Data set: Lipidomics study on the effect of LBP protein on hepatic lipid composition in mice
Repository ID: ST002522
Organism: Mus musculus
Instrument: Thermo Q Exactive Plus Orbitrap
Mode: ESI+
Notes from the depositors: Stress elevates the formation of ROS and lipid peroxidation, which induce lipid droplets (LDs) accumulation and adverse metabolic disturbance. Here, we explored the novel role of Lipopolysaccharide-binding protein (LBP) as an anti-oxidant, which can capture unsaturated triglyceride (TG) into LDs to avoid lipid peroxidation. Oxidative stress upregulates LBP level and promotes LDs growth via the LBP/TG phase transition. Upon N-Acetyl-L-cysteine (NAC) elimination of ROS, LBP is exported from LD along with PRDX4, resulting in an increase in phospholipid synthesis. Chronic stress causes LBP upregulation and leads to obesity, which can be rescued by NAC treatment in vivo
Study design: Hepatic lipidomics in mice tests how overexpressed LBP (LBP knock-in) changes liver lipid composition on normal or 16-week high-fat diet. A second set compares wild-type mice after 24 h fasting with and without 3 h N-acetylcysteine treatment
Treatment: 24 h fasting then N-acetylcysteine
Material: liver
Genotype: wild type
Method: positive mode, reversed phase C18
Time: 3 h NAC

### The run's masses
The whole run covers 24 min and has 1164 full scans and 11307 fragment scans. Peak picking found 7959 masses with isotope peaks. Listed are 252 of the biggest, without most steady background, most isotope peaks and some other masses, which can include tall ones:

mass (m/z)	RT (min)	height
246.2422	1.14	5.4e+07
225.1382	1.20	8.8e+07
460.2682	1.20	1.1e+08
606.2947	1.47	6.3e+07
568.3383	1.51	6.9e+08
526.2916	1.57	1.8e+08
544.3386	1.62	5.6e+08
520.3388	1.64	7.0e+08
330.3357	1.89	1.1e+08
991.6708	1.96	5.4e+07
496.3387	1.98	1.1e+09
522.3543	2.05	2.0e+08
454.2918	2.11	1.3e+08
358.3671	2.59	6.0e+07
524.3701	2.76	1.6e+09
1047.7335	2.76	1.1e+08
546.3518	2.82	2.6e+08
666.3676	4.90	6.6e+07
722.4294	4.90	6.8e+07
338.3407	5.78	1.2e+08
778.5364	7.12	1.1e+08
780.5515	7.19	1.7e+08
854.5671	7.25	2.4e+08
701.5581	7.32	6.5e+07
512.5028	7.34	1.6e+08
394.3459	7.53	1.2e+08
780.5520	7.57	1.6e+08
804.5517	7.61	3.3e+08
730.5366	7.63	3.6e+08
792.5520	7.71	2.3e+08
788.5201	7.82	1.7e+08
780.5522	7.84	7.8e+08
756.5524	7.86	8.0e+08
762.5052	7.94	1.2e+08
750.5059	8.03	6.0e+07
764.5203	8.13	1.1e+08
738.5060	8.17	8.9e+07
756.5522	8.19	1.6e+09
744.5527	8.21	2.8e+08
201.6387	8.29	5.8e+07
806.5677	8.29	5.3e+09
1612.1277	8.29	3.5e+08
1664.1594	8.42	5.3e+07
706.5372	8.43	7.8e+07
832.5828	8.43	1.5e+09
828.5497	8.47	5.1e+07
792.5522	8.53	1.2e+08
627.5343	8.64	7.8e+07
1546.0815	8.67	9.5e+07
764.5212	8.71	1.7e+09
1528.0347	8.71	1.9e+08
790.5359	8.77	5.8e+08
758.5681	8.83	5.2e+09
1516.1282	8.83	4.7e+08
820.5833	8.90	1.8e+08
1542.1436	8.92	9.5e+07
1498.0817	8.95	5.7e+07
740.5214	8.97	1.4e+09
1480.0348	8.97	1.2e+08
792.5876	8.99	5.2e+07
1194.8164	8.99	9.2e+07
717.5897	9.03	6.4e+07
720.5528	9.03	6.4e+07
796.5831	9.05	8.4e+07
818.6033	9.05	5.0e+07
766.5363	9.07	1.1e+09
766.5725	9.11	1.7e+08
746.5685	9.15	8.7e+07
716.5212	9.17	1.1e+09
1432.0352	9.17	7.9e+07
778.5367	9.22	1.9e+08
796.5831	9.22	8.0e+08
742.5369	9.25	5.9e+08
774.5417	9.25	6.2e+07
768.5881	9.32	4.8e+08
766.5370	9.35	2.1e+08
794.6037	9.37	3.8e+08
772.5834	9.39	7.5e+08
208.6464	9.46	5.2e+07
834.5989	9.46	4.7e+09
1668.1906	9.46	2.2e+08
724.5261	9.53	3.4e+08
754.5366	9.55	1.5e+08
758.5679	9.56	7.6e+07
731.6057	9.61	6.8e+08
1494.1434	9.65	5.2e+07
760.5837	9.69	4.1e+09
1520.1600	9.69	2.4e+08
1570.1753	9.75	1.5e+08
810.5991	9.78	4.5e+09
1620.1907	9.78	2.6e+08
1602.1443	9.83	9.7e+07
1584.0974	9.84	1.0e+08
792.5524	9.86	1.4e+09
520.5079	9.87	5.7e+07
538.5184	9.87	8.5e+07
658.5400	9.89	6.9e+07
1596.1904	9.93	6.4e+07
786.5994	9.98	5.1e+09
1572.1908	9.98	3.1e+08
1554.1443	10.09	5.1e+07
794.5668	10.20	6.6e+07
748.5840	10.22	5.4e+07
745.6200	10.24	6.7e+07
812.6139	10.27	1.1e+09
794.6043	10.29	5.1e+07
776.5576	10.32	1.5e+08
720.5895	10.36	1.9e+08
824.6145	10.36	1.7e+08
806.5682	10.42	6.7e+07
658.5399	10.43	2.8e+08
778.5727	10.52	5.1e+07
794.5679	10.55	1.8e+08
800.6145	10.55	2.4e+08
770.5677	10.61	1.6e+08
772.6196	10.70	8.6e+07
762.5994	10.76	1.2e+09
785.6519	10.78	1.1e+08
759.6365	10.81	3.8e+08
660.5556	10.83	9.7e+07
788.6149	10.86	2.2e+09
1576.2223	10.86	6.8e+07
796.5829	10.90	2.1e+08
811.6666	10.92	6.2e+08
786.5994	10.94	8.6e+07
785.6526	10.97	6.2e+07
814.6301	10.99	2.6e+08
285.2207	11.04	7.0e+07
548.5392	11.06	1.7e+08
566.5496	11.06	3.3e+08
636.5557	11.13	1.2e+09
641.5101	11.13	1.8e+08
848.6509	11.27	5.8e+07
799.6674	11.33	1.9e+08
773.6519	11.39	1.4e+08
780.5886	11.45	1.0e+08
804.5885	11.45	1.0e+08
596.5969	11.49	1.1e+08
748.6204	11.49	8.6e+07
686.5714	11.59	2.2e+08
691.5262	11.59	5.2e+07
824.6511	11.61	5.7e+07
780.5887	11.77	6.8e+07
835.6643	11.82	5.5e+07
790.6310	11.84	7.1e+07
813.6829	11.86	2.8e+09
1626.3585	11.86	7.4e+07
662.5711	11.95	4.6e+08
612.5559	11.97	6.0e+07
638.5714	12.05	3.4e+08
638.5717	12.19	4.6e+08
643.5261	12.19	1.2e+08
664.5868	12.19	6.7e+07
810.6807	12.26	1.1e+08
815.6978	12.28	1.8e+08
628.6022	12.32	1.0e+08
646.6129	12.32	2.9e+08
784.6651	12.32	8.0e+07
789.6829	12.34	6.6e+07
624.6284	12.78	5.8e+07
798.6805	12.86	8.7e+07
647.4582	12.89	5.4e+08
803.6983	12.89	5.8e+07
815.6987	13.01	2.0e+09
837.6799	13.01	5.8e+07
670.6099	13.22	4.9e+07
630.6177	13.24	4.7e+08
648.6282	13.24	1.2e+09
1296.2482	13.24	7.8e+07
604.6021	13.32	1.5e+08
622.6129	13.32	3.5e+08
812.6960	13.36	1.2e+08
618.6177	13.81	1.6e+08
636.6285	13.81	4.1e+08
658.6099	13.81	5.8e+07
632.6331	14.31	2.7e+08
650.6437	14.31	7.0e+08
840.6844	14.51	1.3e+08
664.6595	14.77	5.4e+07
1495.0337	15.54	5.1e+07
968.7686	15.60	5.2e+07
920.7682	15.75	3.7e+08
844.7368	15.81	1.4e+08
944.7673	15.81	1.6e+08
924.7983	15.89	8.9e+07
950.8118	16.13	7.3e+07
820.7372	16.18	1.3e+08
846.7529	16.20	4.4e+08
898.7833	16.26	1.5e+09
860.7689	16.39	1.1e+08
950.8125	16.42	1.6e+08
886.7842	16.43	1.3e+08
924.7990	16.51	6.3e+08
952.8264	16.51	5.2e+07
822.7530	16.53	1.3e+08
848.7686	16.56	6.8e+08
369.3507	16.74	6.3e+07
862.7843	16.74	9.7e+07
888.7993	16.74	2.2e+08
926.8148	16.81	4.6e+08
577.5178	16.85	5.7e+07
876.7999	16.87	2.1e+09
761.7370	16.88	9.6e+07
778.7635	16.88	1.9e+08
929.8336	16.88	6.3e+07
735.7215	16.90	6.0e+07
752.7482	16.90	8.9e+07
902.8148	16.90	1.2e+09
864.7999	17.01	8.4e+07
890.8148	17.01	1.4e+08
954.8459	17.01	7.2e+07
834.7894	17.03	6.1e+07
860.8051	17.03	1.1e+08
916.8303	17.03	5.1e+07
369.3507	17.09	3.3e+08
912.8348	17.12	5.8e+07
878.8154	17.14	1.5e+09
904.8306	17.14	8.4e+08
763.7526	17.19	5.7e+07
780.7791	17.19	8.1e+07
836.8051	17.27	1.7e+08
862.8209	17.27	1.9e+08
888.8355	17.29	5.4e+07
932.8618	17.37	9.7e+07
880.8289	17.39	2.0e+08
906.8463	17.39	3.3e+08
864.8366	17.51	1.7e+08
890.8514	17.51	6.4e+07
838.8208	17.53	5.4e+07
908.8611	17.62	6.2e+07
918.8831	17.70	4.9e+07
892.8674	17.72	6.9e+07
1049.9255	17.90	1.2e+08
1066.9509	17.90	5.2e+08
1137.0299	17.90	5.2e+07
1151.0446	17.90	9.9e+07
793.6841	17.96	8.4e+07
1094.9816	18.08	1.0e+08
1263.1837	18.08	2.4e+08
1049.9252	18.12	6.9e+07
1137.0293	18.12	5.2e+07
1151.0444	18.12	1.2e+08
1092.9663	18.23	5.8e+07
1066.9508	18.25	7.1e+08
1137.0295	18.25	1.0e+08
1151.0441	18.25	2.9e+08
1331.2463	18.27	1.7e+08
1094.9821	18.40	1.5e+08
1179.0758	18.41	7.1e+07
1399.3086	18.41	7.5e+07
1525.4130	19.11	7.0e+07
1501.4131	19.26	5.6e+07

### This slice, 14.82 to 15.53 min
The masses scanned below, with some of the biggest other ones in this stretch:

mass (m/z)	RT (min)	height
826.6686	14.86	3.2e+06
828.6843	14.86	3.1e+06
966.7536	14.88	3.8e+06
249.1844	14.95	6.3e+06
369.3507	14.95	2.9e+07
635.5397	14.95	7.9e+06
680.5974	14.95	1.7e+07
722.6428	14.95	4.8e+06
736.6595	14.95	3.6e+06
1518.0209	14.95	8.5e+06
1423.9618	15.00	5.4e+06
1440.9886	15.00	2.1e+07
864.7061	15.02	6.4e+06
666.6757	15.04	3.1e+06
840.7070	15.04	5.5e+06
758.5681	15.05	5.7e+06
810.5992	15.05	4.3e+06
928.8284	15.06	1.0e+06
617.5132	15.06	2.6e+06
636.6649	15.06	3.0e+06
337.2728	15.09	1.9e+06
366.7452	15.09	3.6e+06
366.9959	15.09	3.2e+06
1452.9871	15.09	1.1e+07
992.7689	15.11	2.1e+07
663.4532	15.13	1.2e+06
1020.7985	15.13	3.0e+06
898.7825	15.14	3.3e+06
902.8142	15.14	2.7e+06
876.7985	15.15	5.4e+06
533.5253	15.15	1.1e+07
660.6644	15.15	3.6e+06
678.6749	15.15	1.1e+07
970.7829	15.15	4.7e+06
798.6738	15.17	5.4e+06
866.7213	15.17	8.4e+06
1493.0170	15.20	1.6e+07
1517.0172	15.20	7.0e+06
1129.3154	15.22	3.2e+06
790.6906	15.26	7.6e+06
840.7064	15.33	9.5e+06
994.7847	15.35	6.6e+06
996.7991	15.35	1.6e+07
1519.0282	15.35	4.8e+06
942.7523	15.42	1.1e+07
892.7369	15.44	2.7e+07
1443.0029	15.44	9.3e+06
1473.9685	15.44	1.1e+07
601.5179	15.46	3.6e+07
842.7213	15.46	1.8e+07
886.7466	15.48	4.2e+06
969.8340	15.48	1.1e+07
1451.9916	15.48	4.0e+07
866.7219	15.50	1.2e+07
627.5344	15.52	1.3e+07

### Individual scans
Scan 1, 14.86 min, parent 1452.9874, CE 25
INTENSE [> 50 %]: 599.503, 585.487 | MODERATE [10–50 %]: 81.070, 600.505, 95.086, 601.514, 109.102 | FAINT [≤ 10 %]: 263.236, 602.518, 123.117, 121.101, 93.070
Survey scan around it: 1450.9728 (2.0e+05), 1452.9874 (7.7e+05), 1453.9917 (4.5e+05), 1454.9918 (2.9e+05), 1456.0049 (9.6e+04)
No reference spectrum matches. No formula scored well. By mass alone: 123.117 C9H15+, 109.102 C8H13+, 95.086 C7H11+, 81.070 C6H9+.

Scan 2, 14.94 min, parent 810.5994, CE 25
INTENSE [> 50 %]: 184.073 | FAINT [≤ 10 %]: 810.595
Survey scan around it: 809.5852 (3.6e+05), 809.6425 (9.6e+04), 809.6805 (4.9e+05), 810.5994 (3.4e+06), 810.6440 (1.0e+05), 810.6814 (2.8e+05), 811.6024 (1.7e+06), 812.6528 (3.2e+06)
Ion C46H85NO8P+, likely [M+H]+ of C46H84NO8P; structure open. Class: Glycerophospholipids.
Peak assignments:
  810.595 precursor
  184.073 C5H15NO4P+

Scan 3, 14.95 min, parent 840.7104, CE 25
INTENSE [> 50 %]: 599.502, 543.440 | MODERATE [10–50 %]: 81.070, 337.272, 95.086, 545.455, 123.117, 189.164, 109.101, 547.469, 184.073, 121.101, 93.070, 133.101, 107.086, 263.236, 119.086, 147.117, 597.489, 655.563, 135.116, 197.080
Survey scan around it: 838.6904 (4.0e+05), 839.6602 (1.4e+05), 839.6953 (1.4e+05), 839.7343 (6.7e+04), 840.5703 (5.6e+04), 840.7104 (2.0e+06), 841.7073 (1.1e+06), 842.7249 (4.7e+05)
triacylglycerol; TG 50:6; C53H90O6; [M+NH4]+.
Peak assignments:
  599.502 C39H67O4+
  597.489 C39H65O4+
  545.455 C35H61O4+
  543.440 C35H59O4+
  263.236 C18H31O+
  189.164 C14H21+
  147.117 C11H15+
  135.116 C10H15+
  133.101 C10H13+
  123.117 C9H15+
  121.101 C9H13+
  119.086 C9H11+
  109.101 C8H13+
  107.086 C8H11+
  95.086 C7H11+
  93.070 C7H9+
  81.070 C6H9+

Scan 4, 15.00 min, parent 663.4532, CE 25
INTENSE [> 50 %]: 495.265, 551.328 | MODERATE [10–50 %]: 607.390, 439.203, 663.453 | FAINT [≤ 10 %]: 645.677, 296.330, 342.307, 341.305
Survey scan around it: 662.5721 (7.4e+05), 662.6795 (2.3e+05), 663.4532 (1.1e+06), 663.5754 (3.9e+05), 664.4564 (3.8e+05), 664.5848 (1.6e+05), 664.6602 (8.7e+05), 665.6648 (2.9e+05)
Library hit: Tris(2,4-di-tert-butylphenyl)phosphate; C42H63O4P; [M+H]+; c1cc(OP(=O)(Oc2ccc(C(C)(C)C)cc2C(C)(C)C)Oc2ccc(C(C)(C)C)cc2C(C)(C)C)c(C(C)(C)C)cc1C(C)(C)C. Belongs to Organic phosphoric acids and derivatives.
Peak assignments:
  663.453 precursor
  607.390 C38H56O4P+
  551.328 C34H48O4P+
  495.265 C30H40O4P+
  439.203 C26H32O4P+

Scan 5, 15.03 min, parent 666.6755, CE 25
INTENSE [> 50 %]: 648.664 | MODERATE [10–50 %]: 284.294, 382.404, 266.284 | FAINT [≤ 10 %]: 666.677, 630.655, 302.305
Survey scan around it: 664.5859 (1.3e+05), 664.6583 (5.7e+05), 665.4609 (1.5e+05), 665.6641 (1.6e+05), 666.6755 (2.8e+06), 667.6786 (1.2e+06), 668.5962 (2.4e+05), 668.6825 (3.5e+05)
Tentatively the lipid Cer 43:0;O2 (C43H87NO3, [M+H]+).
Peak assignments:
  666.677 precursor
  648.664 C43H86NO2+
  630.655 C43H84NO+
  382.404 C25H52NO+
  302.305 C18H40NO2+
  284.294 C18H38NO+
  266.284 C18H36N+

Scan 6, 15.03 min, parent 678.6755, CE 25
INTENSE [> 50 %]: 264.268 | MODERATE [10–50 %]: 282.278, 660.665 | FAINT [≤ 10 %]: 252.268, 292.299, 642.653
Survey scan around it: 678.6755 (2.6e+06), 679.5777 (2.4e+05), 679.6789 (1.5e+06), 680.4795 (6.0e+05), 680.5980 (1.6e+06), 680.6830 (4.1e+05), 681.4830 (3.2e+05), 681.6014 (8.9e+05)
Level 3: Cer 18:1;O2/26:0 | C44H87NO3 | [M+H]+. Double-bond positions are not determined.
Peak assignments:
  660.665 C44H86NO2+
  642.653 C44H84NO+
  292.299 C20H38N+
  282.278 C18H36NO+
  264.268 C18H34N+
  252.268 C17H34N+

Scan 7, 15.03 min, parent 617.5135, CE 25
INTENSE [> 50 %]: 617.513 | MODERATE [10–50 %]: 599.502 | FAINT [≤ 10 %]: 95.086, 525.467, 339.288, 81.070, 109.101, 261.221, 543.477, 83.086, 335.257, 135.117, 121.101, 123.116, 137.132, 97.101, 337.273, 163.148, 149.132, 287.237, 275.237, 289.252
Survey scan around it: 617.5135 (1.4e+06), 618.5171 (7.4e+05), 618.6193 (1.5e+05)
Best ion formula, uncertain: C39H69O5+.
Peak assignments:
  617.513 precursor
  599.502 C39H67O4+
  543.477 C36H63O3+
  525.467 C36H61O2+
  337.273 C21H37O3+
  335.257 C21H35O3+
  287.237 C20H31O+
  275.237 C19H31O+
  261.221 C18H29O+
  163.148 C12H19+
  149.132 C11H17+
  137.132 C10H17+
  135.117 C10H15+
  123.116 C9H15+
  121.101 C9H13+
  109.101 C8H13+
  97.101 C7H13+
  95.086 C7H11+
  83.086 C6H11+
  81.070 C6H9+

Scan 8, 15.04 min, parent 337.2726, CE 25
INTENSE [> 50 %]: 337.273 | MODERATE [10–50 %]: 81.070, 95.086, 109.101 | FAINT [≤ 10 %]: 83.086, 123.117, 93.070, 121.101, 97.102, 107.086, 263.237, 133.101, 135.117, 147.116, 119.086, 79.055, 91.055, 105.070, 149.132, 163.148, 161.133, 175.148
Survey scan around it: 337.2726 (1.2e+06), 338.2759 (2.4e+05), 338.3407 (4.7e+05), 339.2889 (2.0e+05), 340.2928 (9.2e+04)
Composition C21H37O3+; not identified further. May be an in-source fragment.
Peak assignments:
  337.273 precursor
  263.237 C18H31O+
  175.148 C13H19+
  163.148 C12H19+
  161.133 C12H17+
  149.132 C11H17+
  147.116 C11H15+
  135.117 C10H15+
  133.101 C10H13+
  123.117 C9H15+
  121.101 C9H13+
  119.086 C9H11+
  109.101 C8H13+
  107.086 C8H11+
  105.070 C8H9+
  97.102 C7H13+
  95.086 C7H11+
  93.070 C7H9+
  91.055 C7H7+
  83.086 C6H11+
  81.070 C6H9+
  79.055 C6H7+

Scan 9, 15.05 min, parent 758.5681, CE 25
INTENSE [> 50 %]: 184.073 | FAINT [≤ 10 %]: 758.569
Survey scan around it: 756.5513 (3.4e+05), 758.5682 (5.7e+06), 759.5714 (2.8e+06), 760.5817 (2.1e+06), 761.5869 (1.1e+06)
Lipid PC 34:2 (C42H80NO8P, [M+H]+); chains and positions are not fixed.
Peak assignments:
  758.569 precursor
  184.073 C5H15NO4P+

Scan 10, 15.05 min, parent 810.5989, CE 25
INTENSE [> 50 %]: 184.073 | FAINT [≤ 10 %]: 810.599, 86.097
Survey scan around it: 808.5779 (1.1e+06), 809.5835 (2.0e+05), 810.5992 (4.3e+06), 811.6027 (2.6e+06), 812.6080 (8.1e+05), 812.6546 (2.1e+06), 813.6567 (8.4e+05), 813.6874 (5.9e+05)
Ion C46H85NO8P+, likely [M+H]+ of C46H84NO8P; structure open. Class: Glycerophospholipids.
Peak assignments:
  810.599 precursor
  184.073 C5H15NO4P+
  86.097 C5H12N+

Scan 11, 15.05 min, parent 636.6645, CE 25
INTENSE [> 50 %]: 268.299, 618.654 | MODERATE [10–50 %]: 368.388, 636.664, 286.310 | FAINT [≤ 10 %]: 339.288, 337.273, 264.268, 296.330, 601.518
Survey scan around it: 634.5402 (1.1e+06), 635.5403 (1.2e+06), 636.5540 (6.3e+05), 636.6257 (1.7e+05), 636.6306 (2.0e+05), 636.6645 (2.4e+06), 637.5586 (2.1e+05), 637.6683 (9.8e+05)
[M+H]+ of C42H85NO2; a weak lead is N-[(2S,3R)-3-hydroxyoctadecan-2-yl]tetracosanamide, CCCCCCCCCCCCCCCCCCCCCCCC(=O)NC(C)C(O)CCCCCCCCCCCCCCC or something close to it.
Peak assignments:
  636.664 precursor
  618.654 C42H84NO+
  368.388 C24H50NO+
  286.310 C18H40NO+
  268.299 C18H38N+
  264.268 C18H34N+

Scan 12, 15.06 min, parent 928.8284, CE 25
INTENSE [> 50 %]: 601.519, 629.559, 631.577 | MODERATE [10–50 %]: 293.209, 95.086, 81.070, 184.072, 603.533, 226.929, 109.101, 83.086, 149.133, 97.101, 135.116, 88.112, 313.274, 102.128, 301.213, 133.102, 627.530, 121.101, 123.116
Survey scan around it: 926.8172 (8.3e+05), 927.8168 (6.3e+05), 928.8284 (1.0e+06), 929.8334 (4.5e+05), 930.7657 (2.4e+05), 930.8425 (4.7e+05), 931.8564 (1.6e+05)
Composition C59H110NO6+; not identified further. Class: Glycerolipids.
Peak assignments:
  603.533 C39H71O4+
  601.519 C39H69O4+
  313.274 C19H37O3+
  149.133 C11H17+
  135.116 C10H15+
  133.102 C10H13+
  123.116 C9H15+
  121.101 C9H13+
  109.101 C8H13+
  97.101 C7H13+
  95.086 C7H11+
  83.086 C6H11+
  81.070 C6H9+

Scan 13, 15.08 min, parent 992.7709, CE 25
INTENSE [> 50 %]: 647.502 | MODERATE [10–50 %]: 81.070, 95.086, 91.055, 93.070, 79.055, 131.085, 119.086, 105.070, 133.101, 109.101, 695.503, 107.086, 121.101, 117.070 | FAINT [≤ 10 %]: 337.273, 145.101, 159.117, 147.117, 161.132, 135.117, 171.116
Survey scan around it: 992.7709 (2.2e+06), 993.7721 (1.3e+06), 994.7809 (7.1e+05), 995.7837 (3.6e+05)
Lipid: TG 62:14 (C65H98O6, [M+NH4]+).
Peak assignments:
  695.503 C47H67O4+
  647.502 C43H67O4+
  337.273 C21H37O3+
  171.116 C13H15+
  161.132 C12H17+
  159.117 C12H15+
  147.117 C11H15+
  145.101 C11H13+
  135.117 C10H15+
  133.101 C10H13+
  131.085 C10H11+
  121.101 C9H13+
  119.086 C9H11+
  117.070 C9H9+
  109.101 C8H13+
  107.086 C8H11+
  105.070 C8H9+
  95.086 C7H11+
  93.070 C7H9+
  91.055 C7H7+
  81.070 C6H9+
  79.055 C6H7+

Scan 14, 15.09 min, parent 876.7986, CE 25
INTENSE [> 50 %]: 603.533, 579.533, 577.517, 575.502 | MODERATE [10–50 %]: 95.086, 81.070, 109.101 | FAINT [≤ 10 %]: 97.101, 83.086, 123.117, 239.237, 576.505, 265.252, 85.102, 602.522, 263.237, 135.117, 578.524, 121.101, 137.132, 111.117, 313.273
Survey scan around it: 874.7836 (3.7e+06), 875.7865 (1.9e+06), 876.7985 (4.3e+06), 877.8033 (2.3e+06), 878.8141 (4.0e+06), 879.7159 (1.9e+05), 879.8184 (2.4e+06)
Lipid: TG 52:2 (C55H102O6, [M+NH4]+). Only the total of carbons and double bonds is known.
Peak assignments:
  603.533 C39H71O4+
  575.502 C37H67O4+
  313.273 C19H37O3+
  265.252 C18H33O+
  263.237 C18H31O+
  239.237 C16H31O+
  137.132 C10H17+
  135.117 C10H15+
  123.117 C9H15+
  121.101 C9H13+
  111.117 C8H15+
  109.101 C8H13+
  97.101 C7H13+
  95.086 C7H11+
  85.102 C6H13+
  83.086 C6H11+
  81.070 C6H9+

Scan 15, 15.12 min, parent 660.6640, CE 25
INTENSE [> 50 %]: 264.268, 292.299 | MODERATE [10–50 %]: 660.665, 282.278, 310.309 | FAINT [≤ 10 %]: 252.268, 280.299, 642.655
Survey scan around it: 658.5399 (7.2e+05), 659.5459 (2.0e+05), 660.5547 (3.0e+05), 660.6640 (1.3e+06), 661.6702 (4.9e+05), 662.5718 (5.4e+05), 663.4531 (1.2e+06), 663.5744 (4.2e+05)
Comes out with scan 6, and together they fit one molecule, C44H87NO3, as [M+H]+ there and [M+H-H2O]+ here. The ion is then C44H86NO2+.
Peak assignments:
  660.665 precursor
  642.655 C44H84NO+
  292.299 C20H38N+
  282.278 C18H36NO+
  280.299 C19H38N+
  264.268 C18H34N+
  252.268 C17H34N+

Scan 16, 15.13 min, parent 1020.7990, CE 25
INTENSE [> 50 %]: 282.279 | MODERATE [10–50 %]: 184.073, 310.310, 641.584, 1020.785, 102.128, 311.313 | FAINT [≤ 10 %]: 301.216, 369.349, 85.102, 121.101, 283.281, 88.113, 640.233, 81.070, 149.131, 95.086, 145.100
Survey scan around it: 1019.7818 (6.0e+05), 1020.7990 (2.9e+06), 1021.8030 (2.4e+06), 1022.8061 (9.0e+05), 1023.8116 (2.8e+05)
Best ion formula, uncertain: C67H106NO6+. This scan alone may not settle the call.
Peak assignments:
  310.310 C20H40NO+
  301.216 C20H29O2+
  282.279 C18H36NO+
  121.101 C9H13+
  95.086 C7H11+
  85.102 C6H13+
  81.070 C6H9+

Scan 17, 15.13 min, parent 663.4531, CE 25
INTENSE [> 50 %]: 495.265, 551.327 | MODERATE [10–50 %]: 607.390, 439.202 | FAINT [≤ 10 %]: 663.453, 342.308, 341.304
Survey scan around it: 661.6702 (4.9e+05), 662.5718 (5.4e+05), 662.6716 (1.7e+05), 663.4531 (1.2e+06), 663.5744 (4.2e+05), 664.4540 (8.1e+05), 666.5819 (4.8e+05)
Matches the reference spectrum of Tris(2,4-di-tert-butylphenyl)phosphate. Formula C42H63O4P, ion [M+H]+, structure c1(OP(=O)(Oc2ccc(C(C)(C)C)cc2C(C)(C)C)Oc2ccc(C(C)(C)C)cc2C(C)(C)C)ccc(C(C)(C)C)cc1C(C)(C)C. Compound class: Organic phosphoric acids and derivatives.
Peak assignments:
  663.453 precursor
  607.390 C38H56O4P+
  551.327 C34H48O4P+
  495.265 C30H40O4P+
  439.202 C26H32O4P+

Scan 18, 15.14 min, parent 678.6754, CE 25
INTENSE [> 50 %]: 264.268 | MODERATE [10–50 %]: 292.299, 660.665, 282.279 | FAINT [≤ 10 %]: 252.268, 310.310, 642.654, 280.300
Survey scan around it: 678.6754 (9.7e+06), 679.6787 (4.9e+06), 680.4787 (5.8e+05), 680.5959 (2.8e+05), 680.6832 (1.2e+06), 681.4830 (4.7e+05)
[M+H]+ of Cer 44:1;O2, C44H87NO3 (rule-based lipid annotation).
Peak assignments:
  660.665 C44H86NO2+
  642.654 C44H84NO+
  310.310 C20H40NO+
  292.299 C20H38N+
  282.279 C18H36NO+
  280.300 C19H38N+
  264.268 C18H34N+
  252.268 C17H34N+

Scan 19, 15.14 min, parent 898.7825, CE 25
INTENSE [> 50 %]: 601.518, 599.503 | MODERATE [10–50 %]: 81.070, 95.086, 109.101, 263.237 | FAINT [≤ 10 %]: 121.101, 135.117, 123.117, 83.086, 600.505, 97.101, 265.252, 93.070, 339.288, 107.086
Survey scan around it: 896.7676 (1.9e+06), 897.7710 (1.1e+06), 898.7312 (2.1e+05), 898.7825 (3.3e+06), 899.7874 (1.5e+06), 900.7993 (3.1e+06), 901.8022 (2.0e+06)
Level 3: TG 54:5 | C57H100O6 | [M+NH4]+. Sum composition; the individual chains are not resolved.
Peak assignments:
  601.518 C39H69O4+
  599.503 C39H67O4+
  265.252 C18H33O+
  263.237 C18H31O+
  135.117 C10H15+
  123.117 C9H15+
  121.101 C9H13+
  109.101 C8H13+
  107.086 C8H11+
  97.101 C7H13+
  95.086 C7H11+
  93.070 C7H9+
  83.086 C6H11+
  81.070 C6H9+

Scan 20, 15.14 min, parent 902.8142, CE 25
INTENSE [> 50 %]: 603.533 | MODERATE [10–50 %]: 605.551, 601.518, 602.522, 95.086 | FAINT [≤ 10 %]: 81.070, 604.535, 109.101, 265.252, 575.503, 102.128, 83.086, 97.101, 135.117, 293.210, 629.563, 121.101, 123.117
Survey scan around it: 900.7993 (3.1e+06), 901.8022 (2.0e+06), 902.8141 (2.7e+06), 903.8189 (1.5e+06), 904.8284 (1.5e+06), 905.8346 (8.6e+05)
Lipid: TG 54:3 (C57H104O6, [M+NH4]+).
Peak assignments:
  605.551 C39H73O4+
  601.518 C39H69O4+
  575.503 C37H67O4+
  265.252 C18H33O+
  135.117 C10H15+
  123.117 C9H15+
  121.101 C9H13+
  109.101 C8H13+
  102.128 C6H16N+
  97.101 C7H13+
  95.086 C7H11+
  83.086 C6H11+
  81.070 C6H9+

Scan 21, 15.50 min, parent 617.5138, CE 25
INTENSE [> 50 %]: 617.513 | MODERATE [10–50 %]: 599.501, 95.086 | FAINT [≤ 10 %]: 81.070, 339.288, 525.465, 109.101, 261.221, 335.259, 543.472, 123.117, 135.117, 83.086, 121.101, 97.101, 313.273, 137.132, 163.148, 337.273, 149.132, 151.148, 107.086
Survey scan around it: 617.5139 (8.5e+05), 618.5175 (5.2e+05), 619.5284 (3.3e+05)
Best ion formula, uncertain: C39H69O5+.
Peak assignments:
  617.513 precursor
  335.259 C21H35O3+
  261.221 C18H29O+
  163.148 C12H19+
  151.148 C11H19+
  149.132 C11H17+
  137.132 C10H17+
  135.117 C10H15+
  123.117 C9H15+
  121.101 C9H13+
  109.101 C8H13+
  107.086 C8H11+
  97.101 C7H13+
  95.086 C7H11+
  83.086 C6H11+
  81.070 C6H9+

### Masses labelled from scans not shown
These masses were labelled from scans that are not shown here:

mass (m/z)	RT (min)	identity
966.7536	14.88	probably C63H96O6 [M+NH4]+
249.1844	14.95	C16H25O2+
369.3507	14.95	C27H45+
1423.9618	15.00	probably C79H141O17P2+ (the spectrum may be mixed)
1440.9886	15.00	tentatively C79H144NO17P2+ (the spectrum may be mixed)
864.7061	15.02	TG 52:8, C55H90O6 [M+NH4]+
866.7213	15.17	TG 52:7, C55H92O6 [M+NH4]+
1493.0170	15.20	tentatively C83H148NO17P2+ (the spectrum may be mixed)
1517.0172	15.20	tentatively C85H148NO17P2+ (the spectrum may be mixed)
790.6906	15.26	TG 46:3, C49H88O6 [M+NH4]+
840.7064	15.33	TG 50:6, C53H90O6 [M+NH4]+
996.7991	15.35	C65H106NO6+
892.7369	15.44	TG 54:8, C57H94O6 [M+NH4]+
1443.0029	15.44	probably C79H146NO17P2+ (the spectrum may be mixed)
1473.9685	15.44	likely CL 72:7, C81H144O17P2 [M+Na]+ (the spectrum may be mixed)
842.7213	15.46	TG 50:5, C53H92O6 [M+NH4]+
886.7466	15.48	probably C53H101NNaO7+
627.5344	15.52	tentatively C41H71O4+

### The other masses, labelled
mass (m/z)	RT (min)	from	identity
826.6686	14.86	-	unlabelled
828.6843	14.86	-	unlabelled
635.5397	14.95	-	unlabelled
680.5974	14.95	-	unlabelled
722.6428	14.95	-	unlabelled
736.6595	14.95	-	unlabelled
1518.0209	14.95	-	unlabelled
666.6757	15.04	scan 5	tentatively Cer 43:0;O2, C43H87NO3 [M+H]+
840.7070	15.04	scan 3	TG 50:6, C53H90O6 [M+NH4]+
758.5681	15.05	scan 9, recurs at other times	PC 34:2, C42H80NO8P [M+H]+ (perhaps background, or a peak's tail)
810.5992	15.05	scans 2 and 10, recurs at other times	probably C46H84NO8P [M+H]+ (perhaps background, or a peak's tail)
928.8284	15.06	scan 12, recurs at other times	C59H110NO6+ (perhaps background, or a peak's tail)
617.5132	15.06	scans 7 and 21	tentatively C39H69O5+
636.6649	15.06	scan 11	tentatively N-[(2S,3R)-3-hydroxyoctadecan-2-yl]tetracosanamide or an isomer, C42H85NO2 [M+H]+
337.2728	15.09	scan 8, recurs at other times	C21H37O3+ (perhaps background, or a peak's tail)
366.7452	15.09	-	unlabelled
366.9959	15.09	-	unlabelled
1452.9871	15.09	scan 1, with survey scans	probably an isotope peak of 1449.9772
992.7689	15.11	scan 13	TG 62:14, C65H98O6 [M+NH4]+
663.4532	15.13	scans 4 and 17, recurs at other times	putatively Tris(2,4-di-tert-butylphenyl)phosphate, C42H63O4P [M+H]+, usually a lab contaminant (perhaps background, or a peak's tail)
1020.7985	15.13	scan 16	tentatively C67H106NO6+
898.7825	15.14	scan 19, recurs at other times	TG 54:5, C57H100O6 [M+NH4]+ (perhaps background, or a peak's tail)
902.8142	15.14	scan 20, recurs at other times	TG 54:3, C57H104O6 [M+NH4]+ (perhaps background, or a peak's tail)
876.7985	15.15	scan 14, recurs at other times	TG 52:2, C55H102O6 [M+NH4]+ (perhaps background, or a peak's tail)
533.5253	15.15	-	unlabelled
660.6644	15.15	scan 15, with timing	probably [M+H-H2O]+ of the molecule that gives 678.6749 (Cer 18:1;O2/26:0)
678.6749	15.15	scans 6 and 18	Cer 18:1;O2/26:0, C44H87NO3 [M+H]+
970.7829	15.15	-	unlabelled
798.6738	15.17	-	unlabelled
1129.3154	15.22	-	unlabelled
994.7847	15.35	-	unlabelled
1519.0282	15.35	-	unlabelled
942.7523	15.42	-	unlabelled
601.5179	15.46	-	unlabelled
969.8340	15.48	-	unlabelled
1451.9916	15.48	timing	probably [M+H]+ of the molecule that gives 1473.9685 (likely CL 72:7)
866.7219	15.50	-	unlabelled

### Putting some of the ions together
- At 15.15 min, 2 masses probably come from one molecule, Cer 18:1;O2/26:0 (C44H87NO3): 678.6749 [M+H]+ and 660.6644 [M+H-H2O]+.
- At 15.44 min, 2 masses probably come from one molecule, likely CL 72:7 (C81H144O17P2): 1473.9685 [M+Na]+ and 1451.9916 [M+H]+.